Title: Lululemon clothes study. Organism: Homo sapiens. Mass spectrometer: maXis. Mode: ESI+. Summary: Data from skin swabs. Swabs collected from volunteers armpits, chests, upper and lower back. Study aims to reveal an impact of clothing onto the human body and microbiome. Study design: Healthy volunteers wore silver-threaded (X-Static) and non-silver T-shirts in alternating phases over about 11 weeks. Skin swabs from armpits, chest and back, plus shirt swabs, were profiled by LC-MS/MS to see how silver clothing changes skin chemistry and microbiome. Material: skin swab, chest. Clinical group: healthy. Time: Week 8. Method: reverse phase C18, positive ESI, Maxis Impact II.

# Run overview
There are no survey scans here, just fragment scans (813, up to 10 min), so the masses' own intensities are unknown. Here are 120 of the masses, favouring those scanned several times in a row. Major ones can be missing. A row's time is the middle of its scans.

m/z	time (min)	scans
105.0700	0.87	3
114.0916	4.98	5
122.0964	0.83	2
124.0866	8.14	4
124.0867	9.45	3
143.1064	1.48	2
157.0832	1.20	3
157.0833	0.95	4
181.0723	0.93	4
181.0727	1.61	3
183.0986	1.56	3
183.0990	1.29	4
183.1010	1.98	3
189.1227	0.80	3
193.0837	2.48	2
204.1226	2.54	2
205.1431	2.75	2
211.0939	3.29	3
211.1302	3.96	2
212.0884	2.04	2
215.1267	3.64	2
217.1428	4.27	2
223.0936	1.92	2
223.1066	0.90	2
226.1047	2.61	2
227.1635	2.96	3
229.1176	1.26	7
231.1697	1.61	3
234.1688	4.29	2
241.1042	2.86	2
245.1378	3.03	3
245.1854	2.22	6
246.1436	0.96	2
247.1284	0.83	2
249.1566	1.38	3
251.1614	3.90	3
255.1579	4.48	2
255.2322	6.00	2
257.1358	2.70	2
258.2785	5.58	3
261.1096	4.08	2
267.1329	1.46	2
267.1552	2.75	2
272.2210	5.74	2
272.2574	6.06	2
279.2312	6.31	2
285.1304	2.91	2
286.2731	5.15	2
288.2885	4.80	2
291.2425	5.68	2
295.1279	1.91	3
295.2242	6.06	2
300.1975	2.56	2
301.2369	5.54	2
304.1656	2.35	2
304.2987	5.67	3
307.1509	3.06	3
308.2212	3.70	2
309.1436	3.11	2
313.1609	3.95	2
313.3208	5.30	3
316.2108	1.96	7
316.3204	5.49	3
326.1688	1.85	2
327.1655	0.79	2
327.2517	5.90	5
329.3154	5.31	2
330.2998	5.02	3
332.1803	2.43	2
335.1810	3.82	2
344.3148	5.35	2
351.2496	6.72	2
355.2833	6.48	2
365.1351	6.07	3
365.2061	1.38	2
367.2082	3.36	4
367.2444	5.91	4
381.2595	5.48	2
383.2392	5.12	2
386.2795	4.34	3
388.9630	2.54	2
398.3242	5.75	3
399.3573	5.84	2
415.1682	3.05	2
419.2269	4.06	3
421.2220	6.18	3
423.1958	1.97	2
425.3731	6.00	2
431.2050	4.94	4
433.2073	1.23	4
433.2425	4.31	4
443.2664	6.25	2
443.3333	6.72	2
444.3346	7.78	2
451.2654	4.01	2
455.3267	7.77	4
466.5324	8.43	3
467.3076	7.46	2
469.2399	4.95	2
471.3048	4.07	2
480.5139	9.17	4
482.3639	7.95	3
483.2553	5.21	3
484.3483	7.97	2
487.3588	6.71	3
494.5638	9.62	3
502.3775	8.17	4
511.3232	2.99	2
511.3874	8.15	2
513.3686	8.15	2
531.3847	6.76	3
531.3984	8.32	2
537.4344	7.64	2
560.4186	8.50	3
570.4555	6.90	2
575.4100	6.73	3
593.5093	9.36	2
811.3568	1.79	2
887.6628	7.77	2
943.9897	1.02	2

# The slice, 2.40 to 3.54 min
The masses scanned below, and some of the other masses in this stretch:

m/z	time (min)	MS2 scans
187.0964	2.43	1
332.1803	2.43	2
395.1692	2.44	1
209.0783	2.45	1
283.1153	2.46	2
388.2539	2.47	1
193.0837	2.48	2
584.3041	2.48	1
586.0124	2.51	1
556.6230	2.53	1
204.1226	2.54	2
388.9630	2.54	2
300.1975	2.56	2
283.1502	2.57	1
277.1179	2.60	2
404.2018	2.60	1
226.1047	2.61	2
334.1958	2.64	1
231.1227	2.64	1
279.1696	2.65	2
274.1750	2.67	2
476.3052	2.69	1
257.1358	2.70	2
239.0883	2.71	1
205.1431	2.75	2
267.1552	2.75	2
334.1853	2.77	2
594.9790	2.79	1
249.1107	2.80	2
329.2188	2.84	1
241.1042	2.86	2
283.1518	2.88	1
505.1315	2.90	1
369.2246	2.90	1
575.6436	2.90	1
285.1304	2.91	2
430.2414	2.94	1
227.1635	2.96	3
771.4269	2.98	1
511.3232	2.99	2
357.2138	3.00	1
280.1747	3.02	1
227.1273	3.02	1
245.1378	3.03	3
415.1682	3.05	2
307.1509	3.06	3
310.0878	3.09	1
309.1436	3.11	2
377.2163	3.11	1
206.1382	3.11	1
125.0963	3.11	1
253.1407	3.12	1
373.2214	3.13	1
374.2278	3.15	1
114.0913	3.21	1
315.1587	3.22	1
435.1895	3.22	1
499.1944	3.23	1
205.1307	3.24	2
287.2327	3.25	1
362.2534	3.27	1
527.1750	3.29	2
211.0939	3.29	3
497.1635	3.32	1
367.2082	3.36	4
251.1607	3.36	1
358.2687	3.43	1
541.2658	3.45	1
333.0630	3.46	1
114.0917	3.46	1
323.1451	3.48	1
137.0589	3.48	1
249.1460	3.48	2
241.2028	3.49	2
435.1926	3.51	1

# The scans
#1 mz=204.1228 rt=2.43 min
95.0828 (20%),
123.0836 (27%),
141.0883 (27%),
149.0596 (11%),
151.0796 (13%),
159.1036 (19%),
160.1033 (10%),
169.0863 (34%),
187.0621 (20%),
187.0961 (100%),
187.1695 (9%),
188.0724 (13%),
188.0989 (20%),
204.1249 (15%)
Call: Composition C9H18NO4+; not identified further. This scan alone may not settle the call. Some main peaks are unassigned, so the spectrum may be mixed.

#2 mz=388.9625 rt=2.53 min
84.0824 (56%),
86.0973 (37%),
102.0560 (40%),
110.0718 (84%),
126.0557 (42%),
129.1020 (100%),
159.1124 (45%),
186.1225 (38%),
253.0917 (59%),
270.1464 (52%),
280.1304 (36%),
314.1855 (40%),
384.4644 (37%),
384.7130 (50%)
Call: Low-mass fragments fit 102.0560 C4H8NO2+, 86.0973 C5H12N+, 84.0824 C5H10N+. Commonly read as 86.0973 (leucine or isoleucine immonium), 84.0824 (lysine or pipecolate immonium), though other structures fit. Formula: undetermined. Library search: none.

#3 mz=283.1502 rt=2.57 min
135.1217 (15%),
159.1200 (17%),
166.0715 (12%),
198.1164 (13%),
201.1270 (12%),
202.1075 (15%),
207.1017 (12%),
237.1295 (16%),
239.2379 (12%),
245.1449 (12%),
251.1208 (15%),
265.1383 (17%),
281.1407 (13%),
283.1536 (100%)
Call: Ion formula probably C15H23O5+. This scan alone may not settle the call.

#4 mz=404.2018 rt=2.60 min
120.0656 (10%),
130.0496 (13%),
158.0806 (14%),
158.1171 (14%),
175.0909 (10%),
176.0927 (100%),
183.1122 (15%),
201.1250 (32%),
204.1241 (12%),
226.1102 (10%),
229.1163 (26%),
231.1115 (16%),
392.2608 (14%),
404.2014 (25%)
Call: Mass differences fit C8H13NO5 to 201.1250. Formula: undetermined. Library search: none.

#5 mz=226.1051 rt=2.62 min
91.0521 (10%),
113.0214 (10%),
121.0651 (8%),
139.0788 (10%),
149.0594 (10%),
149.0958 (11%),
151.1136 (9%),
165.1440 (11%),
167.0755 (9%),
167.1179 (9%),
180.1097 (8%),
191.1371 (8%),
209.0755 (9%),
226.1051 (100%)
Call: Composition C9H17NNaO4+; not identified further. Another ion of the same compound would help confirm this.

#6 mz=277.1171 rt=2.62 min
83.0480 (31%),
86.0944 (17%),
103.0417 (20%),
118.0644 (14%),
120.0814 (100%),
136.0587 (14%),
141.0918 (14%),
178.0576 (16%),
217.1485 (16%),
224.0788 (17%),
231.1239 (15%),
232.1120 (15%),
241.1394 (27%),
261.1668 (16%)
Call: Likely formula C14H16N2O4 ([M+H]+, ion C14H17N2O4+). This scan alone may not settle the call.
Peak formulas, by exact mass: 141.0918 C8H13O2+ | 136.0587 C4H10NO4+ | 120.0814 C8H10N+ | 118.0644 C8H8N+ | 83.0480 C5H7O+

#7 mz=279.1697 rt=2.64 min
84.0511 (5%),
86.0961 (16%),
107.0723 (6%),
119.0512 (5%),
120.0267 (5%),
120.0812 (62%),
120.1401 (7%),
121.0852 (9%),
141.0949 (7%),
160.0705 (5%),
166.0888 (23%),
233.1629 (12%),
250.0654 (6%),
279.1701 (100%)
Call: Likely formula C15H22N2O3 ([M+H]+, ion C15H23N2O3+).
Peak formulas, by exact mass: 279.1701 precursor | 233.1629 C14H21N2O+ loss of CH2O2 | 120.0812 C8H10N+ | 86.0961 C5H12N+
Structure candidates for C15H22N2O3 [M+H]+, most likely first: H-Leu-Phe-OH, CC(C)CC(N)C(=O)NC(Cc1ccccc1)C(=O)O, p=0.18 | H-Ile-Phe, CCC(C)C(N)C(=O)NC(Cc1ccccc1)C(=O)O, p=0.04 | not listed, p=0.78

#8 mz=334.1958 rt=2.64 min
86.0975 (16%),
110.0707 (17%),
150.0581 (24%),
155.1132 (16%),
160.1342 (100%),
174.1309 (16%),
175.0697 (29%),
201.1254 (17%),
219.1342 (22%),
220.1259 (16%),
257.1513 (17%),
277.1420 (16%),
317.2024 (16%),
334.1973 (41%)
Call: Likely formula C14H27N3O6 ([M+H]+, ion C14H28N3O6+). This scan alone may not settle the call.
Peak formulas, by exact mass: 334.1973 precursor | 257.1513 C12H21N2O4+ loss of C2H7NO2 | 219.1342 C9H19N2O4+ | 201.1254 C9H17N2O3+ | 175.0697 C6H11N2O4+ | 160.1342 C8H18NO2+ | 110.0707 C5H8N3+ | 86.0975 C5H12N+
Structure candidates for C14H27N3O6 [M+H]+, most likely first: CCOC(=O)C(CC(C)C)NC(=O)C(CO)NC(=O)C(N)CO (in silico), p=0.11 | not listed, p=0.89

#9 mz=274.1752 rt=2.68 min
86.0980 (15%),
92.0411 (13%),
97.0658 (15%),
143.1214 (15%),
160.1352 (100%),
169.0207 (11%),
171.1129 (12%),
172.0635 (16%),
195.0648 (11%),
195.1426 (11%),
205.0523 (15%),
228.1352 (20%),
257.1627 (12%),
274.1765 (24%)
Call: Ion formula probably C12H24N3O4+. Another ion of the same compound would help confirm this.
Peak formulas, by exact mass: 274.1765 precursor | 228.1352 C10H18N3O3+ loss of C2H6O | 171.1129 C8H15N2O2+ | 160.1352 C8H18NO2+ | 97.0658 C6H9O+ | 86.0980 C5H12N+

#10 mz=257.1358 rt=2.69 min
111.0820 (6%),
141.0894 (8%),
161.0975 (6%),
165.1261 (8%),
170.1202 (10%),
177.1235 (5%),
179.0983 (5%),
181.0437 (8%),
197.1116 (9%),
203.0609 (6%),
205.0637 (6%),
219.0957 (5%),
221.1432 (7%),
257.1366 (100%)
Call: Ion formula probably C11H22NaO5+. Another ion of the same compound would help confirm this.

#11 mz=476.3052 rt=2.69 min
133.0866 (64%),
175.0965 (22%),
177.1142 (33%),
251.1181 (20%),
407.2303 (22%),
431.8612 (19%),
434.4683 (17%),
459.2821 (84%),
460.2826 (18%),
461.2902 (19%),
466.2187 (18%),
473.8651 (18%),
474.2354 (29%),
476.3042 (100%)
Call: Ion formula probably C20H46NO11+. Some main peaks are unassigned, so the spectrum may be mixed.

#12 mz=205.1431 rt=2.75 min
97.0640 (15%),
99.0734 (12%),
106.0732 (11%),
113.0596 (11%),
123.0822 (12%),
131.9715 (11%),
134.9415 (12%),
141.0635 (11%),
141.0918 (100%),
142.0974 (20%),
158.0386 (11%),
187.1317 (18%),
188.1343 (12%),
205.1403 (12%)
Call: Likely formula C10H20O4 ([M+H]+, ion C10H21O4+). This scan alone may not settle the call.
Peak formulas, by exact mass: 187.1317 C10H19O3+ loss of H2O | 141.0918 C8H13O2+ | 123.0822 C8H11O+ | 97.0640 C6H9O+

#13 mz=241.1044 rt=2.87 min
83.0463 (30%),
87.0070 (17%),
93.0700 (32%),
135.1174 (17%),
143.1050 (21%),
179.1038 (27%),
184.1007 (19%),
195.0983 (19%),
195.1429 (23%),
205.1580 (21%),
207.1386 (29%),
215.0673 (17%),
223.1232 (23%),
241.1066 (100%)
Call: Ion formula probably C10H18NaO5+. Another ion of the same compound would help confirm this.

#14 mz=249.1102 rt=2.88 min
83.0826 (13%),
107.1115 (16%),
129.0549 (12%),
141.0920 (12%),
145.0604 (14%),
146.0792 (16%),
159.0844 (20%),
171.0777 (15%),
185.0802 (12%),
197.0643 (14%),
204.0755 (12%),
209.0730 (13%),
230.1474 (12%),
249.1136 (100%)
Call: Ion formula probably C14H17O4+. This scan alone may not settle the call. Some main peaks are unassigned, so the spectrum may be mixed.

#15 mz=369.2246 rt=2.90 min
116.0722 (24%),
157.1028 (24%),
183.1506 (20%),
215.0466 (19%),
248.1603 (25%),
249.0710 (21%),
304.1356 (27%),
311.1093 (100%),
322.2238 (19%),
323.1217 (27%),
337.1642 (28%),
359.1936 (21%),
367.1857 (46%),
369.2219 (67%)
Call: Low-mass fragments fit 116.0722 C5H10NO2+. Formula: undetermined. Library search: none.

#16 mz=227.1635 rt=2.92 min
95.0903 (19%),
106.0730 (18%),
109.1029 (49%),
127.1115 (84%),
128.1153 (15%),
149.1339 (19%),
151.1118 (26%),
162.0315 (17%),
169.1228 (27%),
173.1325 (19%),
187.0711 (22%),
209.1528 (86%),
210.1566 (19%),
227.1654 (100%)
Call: Composition C13H23O3+; not identified further.
Peak formulas, by exact mass: 227.1654 precursor | 209.1528 C13H21O2+ loss of H2O | 173.1325 C13H17+ loss of 3 H2O | 169.1228 C10H17O2+ loss of C3H6O | 151.1118 C10H15O+ loss of C3H8O2 | 149.1339 C11H17+ loss of C2H6O3 | 127.1115 C8H15O+ | 109.1029 C8H13+

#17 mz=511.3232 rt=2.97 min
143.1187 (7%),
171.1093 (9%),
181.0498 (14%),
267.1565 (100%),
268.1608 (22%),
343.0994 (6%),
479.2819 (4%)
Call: Ion formula probably C26H48NaO8+. Another ion of the same compound would help confirm this.
Peak formulas, by exact mass: 181.0498 C9H9O4+

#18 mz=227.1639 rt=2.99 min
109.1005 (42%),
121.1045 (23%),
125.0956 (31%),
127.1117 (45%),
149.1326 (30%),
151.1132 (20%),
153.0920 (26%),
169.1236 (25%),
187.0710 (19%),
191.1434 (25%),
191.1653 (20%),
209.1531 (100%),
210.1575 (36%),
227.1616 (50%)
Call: Composition C13H23O3+; not identified further.
Peak formulas, by exact mass: 227.1616 precursor | 209.1531 C13H21O2+ loss of H2O | 191.1434 C13H19O+ loss of 2 H2O | 169.1236 C10H17O2+ loss of C3H6O | 153.0920 C9H13O2+ loss of C4H10O | 151.1132 C10H15O+ loss of C3H8O2 | 149.1326 C11H17+ loss of C2H6O3 | 127.1117 C8H15O+ | 125.0956 C8H13O+ | 109.1005 C8H13+

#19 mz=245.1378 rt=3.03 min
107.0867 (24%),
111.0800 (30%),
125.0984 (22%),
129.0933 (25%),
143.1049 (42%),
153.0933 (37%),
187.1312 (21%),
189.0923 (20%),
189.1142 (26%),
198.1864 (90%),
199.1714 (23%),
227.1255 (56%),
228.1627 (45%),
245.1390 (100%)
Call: Ion formula probably C12H21O5+. This scan alone may not settle the call.

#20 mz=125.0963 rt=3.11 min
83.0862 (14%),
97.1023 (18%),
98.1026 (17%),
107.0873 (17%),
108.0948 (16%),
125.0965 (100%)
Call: Likely formula C8H12O ([M+H]+, ion C8H13O+).
Peak formulas, by exact mass: 125.0965 precursor | 107.0873 C8H11+ loss of H2O | 97.1023 C7H13+ loss of CO | 83.0862 C6H11+ loss of C2H2O
Structure candidates for C8H12O [M+H]+, most likely first: 4-ethyl-4-methylcyclopent-2-en-1-one, CCC1(C)C=CC(=O)C1, p=0.09 | 3,4-dimethylhexa-3,5-dien-2-one, C=CC(C)=C(C)C(C)=O, p=0.05 | 5-methylhepta-3,6-dien-2-one, C=CC(C)C=CC(C)=O, p=0.04 | 5-Methyl-3-methylene-5-hexen-2-one, C=C(C)CC(=C)C(C)=O, p=0.04 | not listed, p=0.78

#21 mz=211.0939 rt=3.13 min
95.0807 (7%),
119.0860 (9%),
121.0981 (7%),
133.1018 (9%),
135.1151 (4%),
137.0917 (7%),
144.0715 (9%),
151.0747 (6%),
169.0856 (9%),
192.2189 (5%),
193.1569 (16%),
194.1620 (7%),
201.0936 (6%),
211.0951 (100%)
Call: Ion formula probably C11H15O4+. This scan alone may not settle the call.

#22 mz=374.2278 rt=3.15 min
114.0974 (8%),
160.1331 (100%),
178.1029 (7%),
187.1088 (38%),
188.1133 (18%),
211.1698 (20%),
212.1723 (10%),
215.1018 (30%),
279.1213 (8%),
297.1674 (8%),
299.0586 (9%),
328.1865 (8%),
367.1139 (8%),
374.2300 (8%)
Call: Ion formula probably C19H33O7+. The selected precursor is its M+1 isotope peak.

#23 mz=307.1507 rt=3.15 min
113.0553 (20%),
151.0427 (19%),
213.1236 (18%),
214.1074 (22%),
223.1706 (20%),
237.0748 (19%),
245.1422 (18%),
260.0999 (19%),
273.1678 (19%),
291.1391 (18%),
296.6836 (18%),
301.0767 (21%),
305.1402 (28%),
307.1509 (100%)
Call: Ion formula probably C17H23O5+. This scan alone may not settle the call. Some main peaks are unassigned, so the spectrum may be mixed.

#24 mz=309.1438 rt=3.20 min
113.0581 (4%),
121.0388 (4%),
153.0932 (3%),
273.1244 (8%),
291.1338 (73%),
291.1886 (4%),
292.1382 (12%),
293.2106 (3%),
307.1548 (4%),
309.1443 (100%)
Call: Likely formula C15H20N2O5 ([M+H]+, ion C15H21N2O5+).
Peak formulas, by exact mass: 309.1443 precursor | 291.1338 C15H19N2O4+ loss of H2O | 273.1244 C15H17N2O3+ loss of 2 H2O | 121.0388 C6H5N2O+ | 113.0581 C6H9O2+

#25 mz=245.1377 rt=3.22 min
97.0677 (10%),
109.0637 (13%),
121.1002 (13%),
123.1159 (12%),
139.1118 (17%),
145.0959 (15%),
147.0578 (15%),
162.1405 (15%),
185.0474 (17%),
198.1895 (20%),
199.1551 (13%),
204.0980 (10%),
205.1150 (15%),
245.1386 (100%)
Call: Composition C12H21O5+; not identified further. This scan alone may not settle the call.

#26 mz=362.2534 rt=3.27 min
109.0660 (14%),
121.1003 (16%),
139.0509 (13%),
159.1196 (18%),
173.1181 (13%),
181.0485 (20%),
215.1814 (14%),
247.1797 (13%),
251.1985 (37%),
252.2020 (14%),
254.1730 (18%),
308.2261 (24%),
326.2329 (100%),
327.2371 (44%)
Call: Composition C18H36NO6+; not identified further. This scan alone may not settle the call.

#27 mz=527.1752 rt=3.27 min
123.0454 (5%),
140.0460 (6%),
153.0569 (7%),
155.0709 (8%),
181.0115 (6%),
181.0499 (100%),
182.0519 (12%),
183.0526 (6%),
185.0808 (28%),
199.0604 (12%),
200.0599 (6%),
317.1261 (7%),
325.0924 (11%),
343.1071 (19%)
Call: [M+H]+ of C24H30O13; a weak lead is COc1cc(C(=O)OCC2OC(Oc3cc(OC)c(OC)c(OC)c3)C(O)C(O)C2O)cc(OC)c1O or something close to it.
Peak formulas, by exact mass: 325.0924 C15H17O8+ | 317.1261 C14H21O8+ | 199.0604 C9H11O5+ | 185.0808 C9H13O4+ | 181.0499 C9H9O4+ | 181.0115 C8H5O5+ | 155.0709 C8H11O3+ | 123.0454 C7H7O2+
Structure candidates for C24H30O13 [M+H]+, most likely first: COc1cc(C(=O)OCC2OC(Oc3cc(OC)c(OC)c(OC)c3)C(O)C(O)C2O)cc(OC)c1O, p=0.12 | COc1cc(OC)c(OC2OC(COC(=O)c3cc(OC)c(O)c(OC)c3)C(O)C(O)C2O)c(OC)c1 (in silico), p=0.04 | not listed, p=0.84

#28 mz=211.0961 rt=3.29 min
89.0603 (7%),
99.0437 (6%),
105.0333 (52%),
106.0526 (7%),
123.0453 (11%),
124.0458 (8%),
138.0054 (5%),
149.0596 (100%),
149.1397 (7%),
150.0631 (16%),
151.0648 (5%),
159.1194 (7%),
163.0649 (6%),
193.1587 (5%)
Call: Likely 2-(2-Hydroxyethoxy)ethyl benzoate, O=C(OCCOCCO)c1ccccc1 (C11H14O4, [M+H]+).
Peak formulas, by exact mass: 149.0596 C9H9O2+ (piece *CCOC(=O)c1ccccc1) | 123.0453 C7H7O2+ (piece *OC(=O)c1ccccc1) | 105.0333 C7H5O+ benzoyl | 99.0437 C5H7O2+ | 89.0603 C4H9O2+ (piece *CCOCCO)
Structure candidates for C11H14O4 [M+H]+, most likely first: 2-(2-Hydroxyethoxy)ethyl benzoate, O=C(OCCOCCO)c1ccccc1, p=0.73 | not listed, p=0.27

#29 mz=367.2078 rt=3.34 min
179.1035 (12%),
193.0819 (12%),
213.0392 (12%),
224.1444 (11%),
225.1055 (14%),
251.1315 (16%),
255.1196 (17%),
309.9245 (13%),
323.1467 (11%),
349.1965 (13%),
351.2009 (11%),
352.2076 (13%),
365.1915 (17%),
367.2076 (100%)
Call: Ion formula probably C18H32NaO6+. Another ion of the same compound would help confirm this.

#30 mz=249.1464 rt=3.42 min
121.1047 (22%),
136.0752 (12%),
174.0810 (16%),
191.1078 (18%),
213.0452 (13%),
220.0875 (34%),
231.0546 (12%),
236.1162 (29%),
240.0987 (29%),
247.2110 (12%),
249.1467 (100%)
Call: Ion formula probably C13H22NaO3+. Another ion of the same compound would help confirm this.

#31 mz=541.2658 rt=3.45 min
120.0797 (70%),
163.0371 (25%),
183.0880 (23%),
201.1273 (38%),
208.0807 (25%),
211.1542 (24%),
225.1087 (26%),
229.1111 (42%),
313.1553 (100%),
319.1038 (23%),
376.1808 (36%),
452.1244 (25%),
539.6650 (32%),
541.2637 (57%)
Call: Tentative formulas, best first: C28H37N4O7+ 0.11. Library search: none.

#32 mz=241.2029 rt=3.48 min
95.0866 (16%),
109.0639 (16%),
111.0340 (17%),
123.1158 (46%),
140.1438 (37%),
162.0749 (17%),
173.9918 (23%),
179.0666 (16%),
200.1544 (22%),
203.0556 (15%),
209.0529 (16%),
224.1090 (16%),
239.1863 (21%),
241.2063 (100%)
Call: Low-mass fragments fit 140.1438 C9H18N+. Formula: undetermined. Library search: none.

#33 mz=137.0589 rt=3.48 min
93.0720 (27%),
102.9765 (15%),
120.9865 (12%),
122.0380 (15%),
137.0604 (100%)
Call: Ion formula probably C8H9O2+. Possibly formed in the source.

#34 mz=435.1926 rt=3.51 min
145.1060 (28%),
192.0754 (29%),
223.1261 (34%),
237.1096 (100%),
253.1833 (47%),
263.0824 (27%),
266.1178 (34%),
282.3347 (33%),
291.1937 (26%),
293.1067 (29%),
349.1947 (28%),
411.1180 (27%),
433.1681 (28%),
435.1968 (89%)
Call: Mass differences fit C3H2O3 to 349.1947. Tentative formulas, best first: C22H31N2O5S+ 0.09. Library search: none.

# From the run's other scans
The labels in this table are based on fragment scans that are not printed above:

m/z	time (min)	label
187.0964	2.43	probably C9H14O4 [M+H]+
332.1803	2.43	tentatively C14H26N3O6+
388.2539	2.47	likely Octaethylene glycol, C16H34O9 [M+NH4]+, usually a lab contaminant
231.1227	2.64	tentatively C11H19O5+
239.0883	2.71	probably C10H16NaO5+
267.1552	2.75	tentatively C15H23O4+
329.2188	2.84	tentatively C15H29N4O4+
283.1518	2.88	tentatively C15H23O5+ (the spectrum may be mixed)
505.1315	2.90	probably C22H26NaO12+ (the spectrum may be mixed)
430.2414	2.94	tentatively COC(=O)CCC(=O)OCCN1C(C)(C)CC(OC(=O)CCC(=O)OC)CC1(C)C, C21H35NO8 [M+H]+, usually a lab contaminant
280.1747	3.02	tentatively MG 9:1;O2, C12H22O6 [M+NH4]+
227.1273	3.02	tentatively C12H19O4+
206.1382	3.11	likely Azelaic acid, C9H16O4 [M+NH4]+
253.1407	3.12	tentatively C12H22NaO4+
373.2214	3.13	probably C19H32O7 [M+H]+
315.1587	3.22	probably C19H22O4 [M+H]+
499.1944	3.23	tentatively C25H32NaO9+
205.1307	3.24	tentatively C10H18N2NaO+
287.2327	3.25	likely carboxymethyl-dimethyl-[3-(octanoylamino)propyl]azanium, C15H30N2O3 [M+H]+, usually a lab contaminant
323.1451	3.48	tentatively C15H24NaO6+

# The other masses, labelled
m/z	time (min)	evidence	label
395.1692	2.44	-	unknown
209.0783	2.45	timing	probably [M+Na]+ of the molecule that gives 187.0964 (C9H14O4)
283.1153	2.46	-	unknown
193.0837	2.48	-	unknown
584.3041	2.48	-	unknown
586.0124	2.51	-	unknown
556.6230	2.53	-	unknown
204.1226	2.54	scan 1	probably C9H18NO4+ (the spectrum may be mixed)
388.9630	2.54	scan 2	unknown
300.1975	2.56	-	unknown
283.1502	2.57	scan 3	tentatively C15H23O5+
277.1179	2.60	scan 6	probably C14H16N2O4 [M+H]+
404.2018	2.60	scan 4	unknown
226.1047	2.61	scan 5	probably C9H17NNaO4+
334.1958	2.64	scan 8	probably C14H27N3O6 [M+H]+
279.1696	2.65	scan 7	probably C15H22N2O3 [M+H]+
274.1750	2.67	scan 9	tentatively C12H24N3O4+
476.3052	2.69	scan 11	tentatively C20H46NO11+ (the spectrum may be mixed), in a PEG-type series, so probably a contaminant
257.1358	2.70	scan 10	tentatively C11H22NaO5+
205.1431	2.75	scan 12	probably C10H20O4 [M+H]+
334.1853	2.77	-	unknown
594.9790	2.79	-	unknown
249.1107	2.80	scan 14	tentatively C14H17O4+ (the spectrum may be mixed)
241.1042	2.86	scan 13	tentatively C10H18NaO5+
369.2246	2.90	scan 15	unknown
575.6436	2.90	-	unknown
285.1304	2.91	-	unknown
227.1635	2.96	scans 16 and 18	C13H23O3+
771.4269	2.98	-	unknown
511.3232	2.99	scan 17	tentatively C26H48NaO8+
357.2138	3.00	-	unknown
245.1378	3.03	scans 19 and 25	tentatively C12H21O5+
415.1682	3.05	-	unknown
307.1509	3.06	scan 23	tentatively C17H23O5+ (the spectrum may be mixed)
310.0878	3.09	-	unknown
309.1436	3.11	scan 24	probably C15H20N2O5 [M+H]+
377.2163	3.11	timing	probably [2M+H]+ of the molecule that gives 206.1382 (likely Azelaic acid)
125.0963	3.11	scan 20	probably C8H12O [M+H]+
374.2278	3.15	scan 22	perhaps an isotope peak of C19H33O7+
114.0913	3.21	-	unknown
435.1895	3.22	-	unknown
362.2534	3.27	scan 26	probably C18H36NO6+
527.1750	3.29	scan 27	tentatively COc1cc(C(=O)OCC2OC(Oc3cc(OC)c(OC)c(OC)c3)C(O)C(O)C2O)cc(OC)c1O or an isomer, C24H30O13 [M+H]+
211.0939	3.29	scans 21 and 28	likely 2-(2-Hydroxyethoxy)ethyl benzoate, C11H14O4 [M+H]+, usually a lab contaminant
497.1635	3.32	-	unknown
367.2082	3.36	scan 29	tentatively C18H32NaO6+
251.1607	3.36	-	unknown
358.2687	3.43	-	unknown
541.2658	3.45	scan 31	unknown
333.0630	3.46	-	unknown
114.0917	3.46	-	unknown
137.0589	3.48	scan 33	tentatively C8H9O2+
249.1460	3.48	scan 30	tentatively C13H22NaO3+
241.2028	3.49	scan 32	unknown
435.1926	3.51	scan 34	unknown

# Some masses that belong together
- At 2.43 min, 2 masses probably come from one molecule, C9H14O4: 187.0964 [M+H]+ and 209.0783 [M+Na]+.
- At 3.11 min, 2 masses probably come from one molecule, likely Azelaic acid (C9H16O4): 206.1382 [M+NH4]+ and 377.2163 [2M+H]+.